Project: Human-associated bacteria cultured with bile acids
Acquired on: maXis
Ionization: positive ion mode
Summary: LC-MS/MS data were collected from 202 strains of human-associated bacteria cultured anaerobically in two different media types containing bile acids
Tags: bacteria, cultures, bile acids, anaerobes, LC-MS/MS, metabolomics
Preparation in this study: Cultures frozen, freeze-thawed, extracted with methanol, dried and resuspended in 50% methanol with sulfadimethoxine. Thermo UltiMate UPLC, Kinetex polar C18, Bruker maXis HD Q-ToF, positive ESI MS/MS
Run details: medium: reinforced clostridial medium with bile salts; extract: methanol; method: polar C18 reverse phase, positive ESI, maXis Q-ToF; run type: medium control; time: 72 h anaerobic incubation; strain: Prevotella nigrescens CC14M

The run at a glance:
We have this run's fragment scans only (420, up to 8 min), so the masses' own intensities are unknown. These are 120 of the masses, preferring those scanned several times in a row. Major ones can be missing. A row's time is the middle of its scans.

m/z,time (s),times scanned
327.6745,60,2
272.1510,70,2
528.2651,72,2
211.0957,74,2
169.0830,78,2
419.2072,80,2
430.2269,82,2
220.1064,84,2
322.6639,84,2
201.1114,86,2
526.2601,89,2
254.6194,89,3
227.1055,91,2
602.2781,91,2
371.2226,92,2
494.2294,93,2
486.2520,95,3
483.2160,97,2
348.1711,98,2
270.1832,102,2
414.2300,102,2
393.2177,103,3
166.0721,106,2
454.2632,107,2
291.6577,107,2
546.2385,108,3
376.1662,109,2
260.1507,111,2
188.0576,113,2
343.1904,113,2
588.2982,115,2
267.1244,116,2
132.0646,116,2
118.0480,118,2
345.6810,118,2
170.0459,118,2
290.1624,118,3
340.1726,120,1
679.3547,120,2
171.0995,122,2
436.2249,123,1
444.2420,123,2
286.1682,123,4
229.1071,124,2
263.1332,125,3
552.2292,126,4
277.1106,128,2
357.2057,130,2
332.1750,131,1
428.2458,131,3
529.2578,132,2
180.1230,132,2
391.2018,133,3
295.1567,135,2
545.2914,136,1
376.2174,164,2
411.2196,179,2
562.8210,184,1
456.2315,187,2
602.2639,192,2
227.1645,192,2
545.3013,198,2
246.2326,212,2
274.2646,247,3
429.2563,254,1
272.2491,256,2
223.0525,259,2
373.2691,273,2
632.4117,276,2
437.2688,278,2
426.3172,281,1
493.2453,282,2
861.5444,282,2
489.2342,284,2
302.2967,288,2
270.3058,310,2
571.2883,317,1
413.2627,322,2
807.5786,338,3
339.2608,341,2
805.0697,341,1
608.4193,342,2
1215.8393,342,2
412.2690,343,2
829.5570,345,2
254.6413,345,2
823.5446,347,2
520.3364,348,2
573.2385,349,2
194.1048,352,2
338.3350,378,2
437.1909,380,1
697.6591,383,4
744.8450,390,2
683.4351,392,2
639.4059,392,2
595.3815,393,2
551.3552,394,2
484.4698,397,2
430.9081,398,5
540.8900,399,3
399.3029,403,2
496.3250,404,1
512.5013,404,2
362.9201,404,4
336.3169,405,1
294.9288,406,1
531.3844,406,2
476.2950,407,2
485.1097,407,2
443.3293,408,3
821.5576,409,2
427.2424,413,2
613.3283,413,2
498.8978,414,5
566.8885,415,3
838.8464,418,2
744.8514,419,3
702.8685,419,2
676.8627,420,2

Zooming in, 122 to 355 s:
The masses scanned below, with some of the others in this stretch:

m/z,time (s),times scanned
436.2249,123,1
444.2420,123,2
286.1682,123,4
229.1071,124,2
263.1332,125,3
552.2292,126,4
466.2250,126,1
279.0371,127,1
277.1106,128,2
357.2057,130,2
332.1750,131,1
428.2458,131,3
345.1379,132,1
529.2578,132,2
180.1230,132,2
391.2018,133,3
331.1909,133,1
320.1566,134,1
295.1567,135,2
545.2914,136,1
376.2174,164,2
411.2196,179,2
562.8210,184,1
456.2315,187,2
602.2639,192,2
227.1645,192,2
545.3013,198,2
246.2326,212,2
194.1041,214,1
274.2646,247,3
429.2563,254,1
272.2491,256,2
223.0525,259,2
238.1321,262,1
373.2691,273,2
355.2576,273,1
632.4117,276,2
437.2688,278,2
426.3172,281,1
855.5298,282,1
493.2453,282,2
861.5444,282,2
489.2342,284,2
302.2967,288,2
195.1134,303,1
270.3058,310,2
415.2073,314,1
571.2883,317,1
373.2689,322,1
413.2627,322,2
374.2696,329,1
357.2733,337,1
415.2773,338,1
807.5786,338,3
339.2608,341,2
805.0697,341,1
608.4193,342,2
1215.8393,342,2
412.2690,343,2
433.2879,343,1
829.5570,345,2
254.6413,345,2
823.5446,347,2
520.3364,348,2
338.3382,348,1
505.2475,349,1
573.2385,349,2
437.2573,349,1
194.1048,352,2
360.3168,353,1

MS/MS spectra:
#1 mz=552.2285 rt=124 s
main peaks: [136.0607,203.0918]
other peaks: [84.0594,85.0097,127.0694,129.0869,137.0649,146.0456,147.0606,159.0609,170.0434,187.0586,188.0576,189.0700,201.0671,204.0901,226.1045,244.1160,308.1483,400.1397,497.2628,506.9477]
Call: Likely formula C24H33N5O10 ([M+H]+, ion C24H34N5O10+). Class: Polypeptides. This scan alone may not settle the call.
Peak formulas, by exact mass: m/z 136.0607 C4H10NO4+; m/z 189.0700 C15H9+; m/z 204.0901 C11H12N2O2+•; m/z 308.1483 C16H22NO5+; m/z 400.1397 C21H22NO7+ (loss of C3H12N4O3)
Possible structures for C24H33N5O10 [M+H]+ (probability): CC(NC(=O)C(N)CC(=O)O)C(=O)NC(Cc1ccc(O)cc1)C(=O)N1CCCC1C(=O)NC(CO)C(=O)O (0.44); not listed (0.56)

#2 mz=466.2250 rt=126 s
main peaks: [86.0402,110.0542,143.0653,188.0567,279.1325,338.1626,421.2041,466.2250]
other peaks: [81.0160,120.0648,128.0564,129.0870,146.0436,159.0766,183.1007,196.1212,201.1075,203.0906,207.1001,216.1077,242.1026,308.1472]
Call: Losses from the precursor: CH3NO to 421.2041. By mass alone: 120.0648 C4H10NO3+.

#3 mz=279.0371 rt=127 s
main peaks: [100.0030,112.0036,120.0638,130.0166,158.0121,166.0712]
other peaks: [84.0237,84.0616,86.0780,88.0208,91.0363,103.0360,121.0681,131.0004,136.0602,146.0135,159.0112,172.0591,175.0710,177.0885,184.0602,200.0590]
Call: By mass alone: 112.0036 C4H2NO3+, 100.0030 C3H2NO3+.

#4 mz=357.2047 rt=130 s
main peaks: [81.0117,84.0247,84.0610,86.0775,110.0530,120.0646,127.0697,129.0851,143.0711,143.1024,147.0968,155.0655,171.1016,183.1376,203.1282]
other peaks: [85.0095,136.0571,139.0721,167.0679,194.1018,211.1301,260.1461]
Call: By mass alone: 143.0711 C7H11O3+, 120.0646 C4H10NO3+.

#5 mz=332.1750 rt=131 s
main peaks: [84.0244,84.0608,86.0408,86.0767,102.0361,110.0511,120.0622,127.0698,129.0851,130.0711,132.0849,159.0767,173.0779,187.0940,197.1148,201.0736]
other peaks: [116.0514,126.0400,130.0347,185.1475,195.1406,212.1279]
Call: Unknown.

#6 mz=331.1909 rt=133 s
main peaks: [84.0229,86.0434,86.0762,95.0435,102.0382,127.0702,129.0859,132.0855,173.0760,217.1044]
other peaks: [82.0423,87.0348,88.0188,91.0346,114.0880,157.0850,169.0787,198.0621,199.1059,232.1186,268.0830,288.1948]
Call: Unknown.

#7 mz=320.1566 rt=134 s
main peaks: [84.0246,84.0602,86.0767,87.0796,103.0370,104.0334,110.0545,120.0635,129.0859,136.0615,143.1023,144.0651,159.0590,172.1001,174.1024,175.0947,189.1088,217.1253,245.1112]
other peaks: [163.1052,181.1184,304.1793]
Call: By mass alone: 144.0651 C6H10NO3+, 104.0334 C3H6NO3+.

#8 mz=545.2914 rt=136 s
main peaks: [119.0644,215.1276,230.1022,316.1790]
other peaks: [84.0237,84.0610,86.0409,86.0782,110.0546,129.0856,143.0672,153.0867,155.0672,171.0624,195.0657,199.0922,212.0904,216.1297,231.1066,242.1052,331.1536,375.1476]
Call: Tentative composition C23H41N6O9+. This scan alone may not settle the call.
Peak formulas, by exact mass: m/z 153.0867 C4H13N2O4+; m/z 199.0922 C5H15N2O6+; m/z 215.1276 C11H19O4+; m/z 230.1022 C10H16NO5+; m/z 316.1790 C18H24N2O3+•

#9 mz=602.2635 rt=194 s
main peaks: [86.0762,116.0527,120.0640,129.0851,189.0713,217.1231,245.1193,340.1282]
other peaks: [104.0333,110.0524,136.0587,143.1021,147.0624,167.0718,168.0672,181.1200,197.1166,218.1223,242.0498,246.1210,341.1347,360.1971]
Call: Likely formula C29H39N5O7S ([M+H]+, ion C29H40N5O7S+). This scan alone may not settle the call.
Peak formulas, by exact mass: m/z 104.0333 C3H6NO3+; m/z 116.0527 C5H10NS+; m/z 197.1166 C11H17O3+; m/z 217.1231 C14H17O2+; m/z 242.0498 C11H8N5S+; m/z 341.1347 C15H21N2O7+
Possible structures for C29H39N5O7S [M+H]+ (probability): CSCCC(NC(=O)C1CCC(=O)N1)C(=O)N1CCCC1C(=O)NC(Cc1ccccc1)C(=O)N1CCCC1C(=O)O (in silico) (0.18); not listed (0.82)

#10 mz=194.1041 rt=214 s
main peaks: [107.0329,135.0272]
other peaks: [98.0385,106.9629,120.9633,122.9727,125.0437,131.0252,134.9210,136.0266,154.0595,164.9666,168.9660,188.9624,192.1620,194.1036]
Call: Tentative composition C8H12N5O+. This scan alone may not settle the call. Much of the strong signal is not assigned to this ion.

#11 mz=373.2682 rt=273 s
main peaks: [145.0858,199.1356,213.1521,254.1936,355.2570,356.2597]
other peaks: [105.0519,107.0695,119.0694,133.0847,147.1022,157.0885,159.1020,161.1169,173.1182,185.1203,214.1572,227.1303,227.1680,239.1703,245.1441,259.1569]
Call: Tentative formulas, best first: C19H37N2O5+ 0.53. The first would be C19H36N2O5 as [M+H]+. Under C19H37N2O5+: peaks explained: 355.2570 C19H35N2O4+, 173.1182 C9H17O3+, 161.1169 C8H17O3+, 159.1020 C8H15O3+, 147.1022 C7H15O3+, 145.0858 C7H13O3+, 119.0694 C5H11O3+, 107.0695 C4H11O3+. Losses from the precursor: H2O to 355.2570.

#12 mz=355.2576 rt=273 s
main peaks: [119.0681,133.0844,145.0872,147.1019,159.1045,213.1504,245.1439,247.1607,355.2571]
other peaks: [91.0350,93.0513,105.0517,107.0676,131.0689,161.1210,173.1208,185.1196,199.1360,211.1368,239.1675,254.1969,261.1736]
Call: By mass alone: 147.1019 C7H15O3+.

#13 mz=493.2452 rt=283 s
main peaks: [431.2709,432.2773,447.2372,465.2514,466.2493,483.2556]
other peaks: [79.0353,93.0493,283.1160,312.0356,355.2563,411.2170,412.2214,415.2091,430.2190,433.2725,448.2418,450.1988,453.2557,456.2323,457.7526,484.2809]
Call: Tentative composition C27H33N4O5+. This scan alone may not settle the call.
Peak formulas, by exact mass: m/z 412.2214 C23H30N3O4+ (loss of C4H3NO); m/z 447.2372 C26H31N4O3+ (loss of CH2O2); m/z 465.2514 C26H33N4O4+ (loss of CO)

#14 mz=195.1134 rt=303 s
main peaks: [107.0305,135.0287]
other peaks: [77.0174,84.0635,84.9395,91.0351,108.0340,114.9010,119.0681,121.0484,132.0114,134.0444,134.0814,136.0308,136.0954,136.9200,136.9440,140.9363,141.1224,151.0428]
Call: Tentative composition C10H15N2O2+. This scan alone may not settle the call. Much of the strong signal is not assigned to this ion.

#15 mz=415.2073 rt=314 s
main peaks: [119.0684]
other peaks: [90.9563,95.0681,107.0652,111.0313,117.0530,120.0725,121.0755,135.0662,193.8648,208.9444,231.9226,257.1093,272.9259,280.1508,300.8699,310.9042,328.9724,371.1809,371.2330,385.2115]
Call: Tentative composition C22H32NaO6+. This scan alone may not settle the call.

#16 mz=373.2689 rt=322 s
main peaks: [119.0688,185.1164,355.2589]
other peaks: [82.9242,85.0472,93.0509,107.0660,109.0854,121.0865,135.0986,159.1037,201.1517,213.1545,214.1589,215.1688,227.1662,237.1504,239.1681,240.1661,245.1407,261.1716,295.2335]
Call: Tentative composition C19H37N2O5+.
Peak formulas, by exact mass: m/z 121.0865 C5H13O3+; m/z 159.1037 C11H13N+•; m/z 185.1164 C10H17O3+ (loss of C9H20N2O2); m/z 201.1517 C14H19N+•; m/z 227.1662 C16H21N+•; m/z 239.1681 C17H21N+•; m/z 261.1716 C16H23NO2+•; m/z 355.2589 C19H35N2O4+ (loss of H2O)
Possible structures for C19H36N2O5 [M+H]+ (probability): Lipoxamycin, CC(C)CCCC(=O)CCCCCCC(=O)CCN(O)C(=O)C(N)CO (0.40); 2-amino-N-(3,10-dioxohexadecyl)-N,3-dihydroxypropanamide, CCCCCCC(=O)CCCCCCC(=O)CCN(O)C(=O)C(N)CO (0.09); not listed (0.51)

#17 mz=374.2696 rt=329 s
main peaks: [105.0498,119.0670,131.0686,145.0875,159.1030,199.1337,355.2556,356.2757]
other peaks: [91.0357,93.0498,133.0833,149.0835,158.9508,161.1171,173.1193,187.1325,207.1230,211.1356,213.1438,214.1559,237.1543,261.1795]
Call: Tentative composition C23H36NO3+. Much of the strong signal is not assigned to this ion.

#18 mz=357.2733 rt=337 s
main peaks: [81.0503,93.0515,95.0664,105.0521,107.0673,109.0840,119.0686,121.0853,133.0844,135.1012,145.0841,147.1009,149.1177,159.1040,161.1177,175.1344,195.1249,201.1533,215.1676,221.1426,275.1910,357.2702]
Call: Tentative formulas, best first: C19H37N2O4+ 0.32. By mass alone: 161.1177 C8H17O3+, 149.1177 C7H17O3+, 135.1012 C6H15O3+, 121.0853 C5H13O3+.

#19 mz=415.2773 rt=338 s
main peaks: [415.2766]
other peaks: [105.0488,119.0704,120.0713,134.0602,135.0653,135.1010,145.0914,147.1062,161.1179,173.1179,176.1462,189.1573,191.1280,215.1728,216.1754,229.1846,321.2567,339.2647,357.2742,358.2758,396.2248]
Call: By mass alone: 173.1179 C9H17O3+, 161.1179 C8H17O3+, 135.1010 C6H15O3+, 119.0704 C5H11O3+.

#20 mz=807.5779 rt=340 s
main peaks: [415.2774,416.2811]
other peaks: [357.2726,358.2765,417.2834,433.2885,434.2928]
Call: Composition C48H80NaO8+; not identified further. This scan alone may not settle the call. Much of the strong signal is not assigned to this ion.

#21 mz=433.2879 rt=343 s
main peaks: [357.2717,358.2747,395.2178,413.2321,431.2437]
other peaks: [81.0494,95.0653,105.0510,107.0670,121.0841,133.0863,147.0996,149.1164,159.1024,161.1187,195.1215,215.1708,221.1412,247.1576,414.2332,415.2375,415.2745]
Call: By mass alone: 159.1024 C8H15O3+, 149.1164 C7H17O3+, 133.0863 C6H13O3+.

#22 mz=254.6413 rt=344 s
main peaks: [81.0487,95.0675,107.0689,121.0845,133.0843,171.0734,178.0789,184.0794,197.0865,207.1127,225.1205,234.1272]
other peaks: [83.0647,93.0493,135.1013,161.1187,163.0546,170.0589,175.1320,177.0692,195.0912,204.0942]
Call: No confident match or formula.

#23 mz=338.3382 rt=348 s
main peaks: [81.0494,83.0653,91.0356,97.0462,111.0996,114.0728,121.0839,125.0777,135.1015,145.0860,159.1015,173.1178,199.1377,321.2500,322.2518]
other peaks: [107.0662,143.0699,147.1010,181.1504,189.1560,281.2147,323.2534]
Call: By mass alone: 135.1015 C6H15O3+.

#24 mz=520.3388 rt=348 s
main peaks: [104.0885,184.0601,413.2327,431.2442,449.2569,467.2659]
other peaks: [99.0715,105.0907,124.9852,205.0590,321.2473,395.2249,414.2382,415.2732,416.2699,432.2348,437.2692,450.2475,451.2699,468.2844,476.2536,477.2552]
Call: Composition C26H51NO7P+; not identified further. This scan alone may not settle the call.

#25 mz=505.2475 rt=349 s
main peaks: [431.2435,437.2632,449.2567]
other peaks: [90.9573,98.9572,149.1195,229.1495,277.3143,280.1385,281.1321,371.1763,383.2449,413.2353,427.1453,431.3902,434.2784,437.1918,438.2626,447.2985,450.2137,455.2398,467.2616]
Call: Tentative composition C25H37N4O5S+. This scan alone may not settle the call. Much of the strong signal is not assigned to this ion.

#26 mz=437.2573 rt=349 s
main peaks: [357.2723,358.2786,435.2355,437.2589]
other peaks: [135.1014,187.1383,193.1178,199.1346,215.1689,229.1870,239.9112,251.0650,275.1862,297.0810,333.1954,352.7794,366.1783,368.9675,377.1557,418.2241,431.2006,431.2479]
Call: By mass alone: 135.1014 C6H15O3+.

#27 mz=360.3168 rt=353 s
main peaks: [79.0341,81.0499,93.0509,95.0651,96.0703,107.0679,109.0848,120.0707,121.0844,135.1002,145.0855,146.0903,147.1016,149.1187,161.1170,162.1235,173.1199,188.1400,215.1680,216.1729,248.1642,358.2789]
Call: Not annotated.

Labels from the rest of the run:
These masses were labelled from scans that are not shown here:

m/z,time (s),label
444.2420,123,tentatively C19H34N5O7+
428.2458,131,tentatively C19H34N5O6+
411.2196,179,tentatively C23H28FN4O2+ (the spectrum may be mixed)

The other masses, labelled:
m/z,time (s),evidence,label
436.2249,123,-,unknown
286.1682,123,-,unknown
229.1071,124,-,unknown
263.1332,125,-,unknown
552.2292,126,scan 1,probably C24H33N5O10 [M+H]+
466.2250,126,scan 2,unknown
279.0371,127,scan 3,unknown
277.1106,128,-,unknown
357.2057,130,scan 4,unknown
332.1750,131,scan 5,unknown
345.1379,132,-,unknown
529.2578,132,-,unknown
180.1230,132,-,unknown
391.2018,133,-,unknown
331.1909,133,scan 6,unknown
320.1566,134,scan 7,unknown
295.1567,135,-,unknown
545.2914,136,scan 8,tentatively C23H41N6O9+
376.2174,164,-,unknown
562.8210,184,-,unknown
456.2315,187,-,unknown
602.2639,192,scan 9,probably C29H39N5O7S [M+H]+
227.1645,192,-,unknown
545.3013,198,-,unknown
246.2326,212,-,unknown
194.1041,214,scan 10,tentatively C8H12N5O+ (the spectrum may be mixed)
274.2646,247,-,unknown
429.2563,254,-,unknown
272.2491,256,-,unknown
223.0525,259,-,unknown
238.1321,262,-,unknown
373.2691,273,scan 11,unknown
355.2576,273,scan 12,unknown
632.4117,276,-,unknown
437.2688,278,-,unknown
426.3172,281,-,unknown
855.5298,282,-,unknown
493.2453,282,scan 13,tentatively C27H33N4O5+
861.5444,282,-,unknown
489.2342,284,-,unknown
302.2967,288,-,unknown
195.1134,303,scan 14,tentatively C10H15N2O2+ (the spectrum may be mixed)
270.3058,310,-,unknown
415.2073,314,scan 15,tentatively C22H32NaO6+
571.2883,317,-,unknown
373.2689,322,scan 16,tentatively C19H37N2O5+
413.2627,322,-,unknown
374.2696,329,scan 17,tentatively C23H36NO3+ (the spectrum may be mixed)
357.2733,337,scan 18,unknown
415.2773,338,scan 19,unknown
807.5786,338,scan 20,probably C48H80NaO8+ (the spectrum may be mixed)
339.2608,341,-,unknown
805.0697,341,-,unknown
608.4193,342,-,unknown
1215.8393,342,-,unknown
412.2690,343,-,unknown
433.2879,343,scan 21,unknown
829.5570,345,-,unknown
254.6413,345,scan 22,unknown
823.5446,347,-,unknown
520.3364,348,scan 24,probably C26H51NO7P+
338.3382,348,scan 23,unknown
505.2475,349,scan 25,tentatively C25H37N4O5S+ (the spectrum may be mixed)
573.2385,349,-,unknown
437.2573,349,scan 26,unknown
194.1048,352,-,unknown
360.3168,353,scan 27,unknown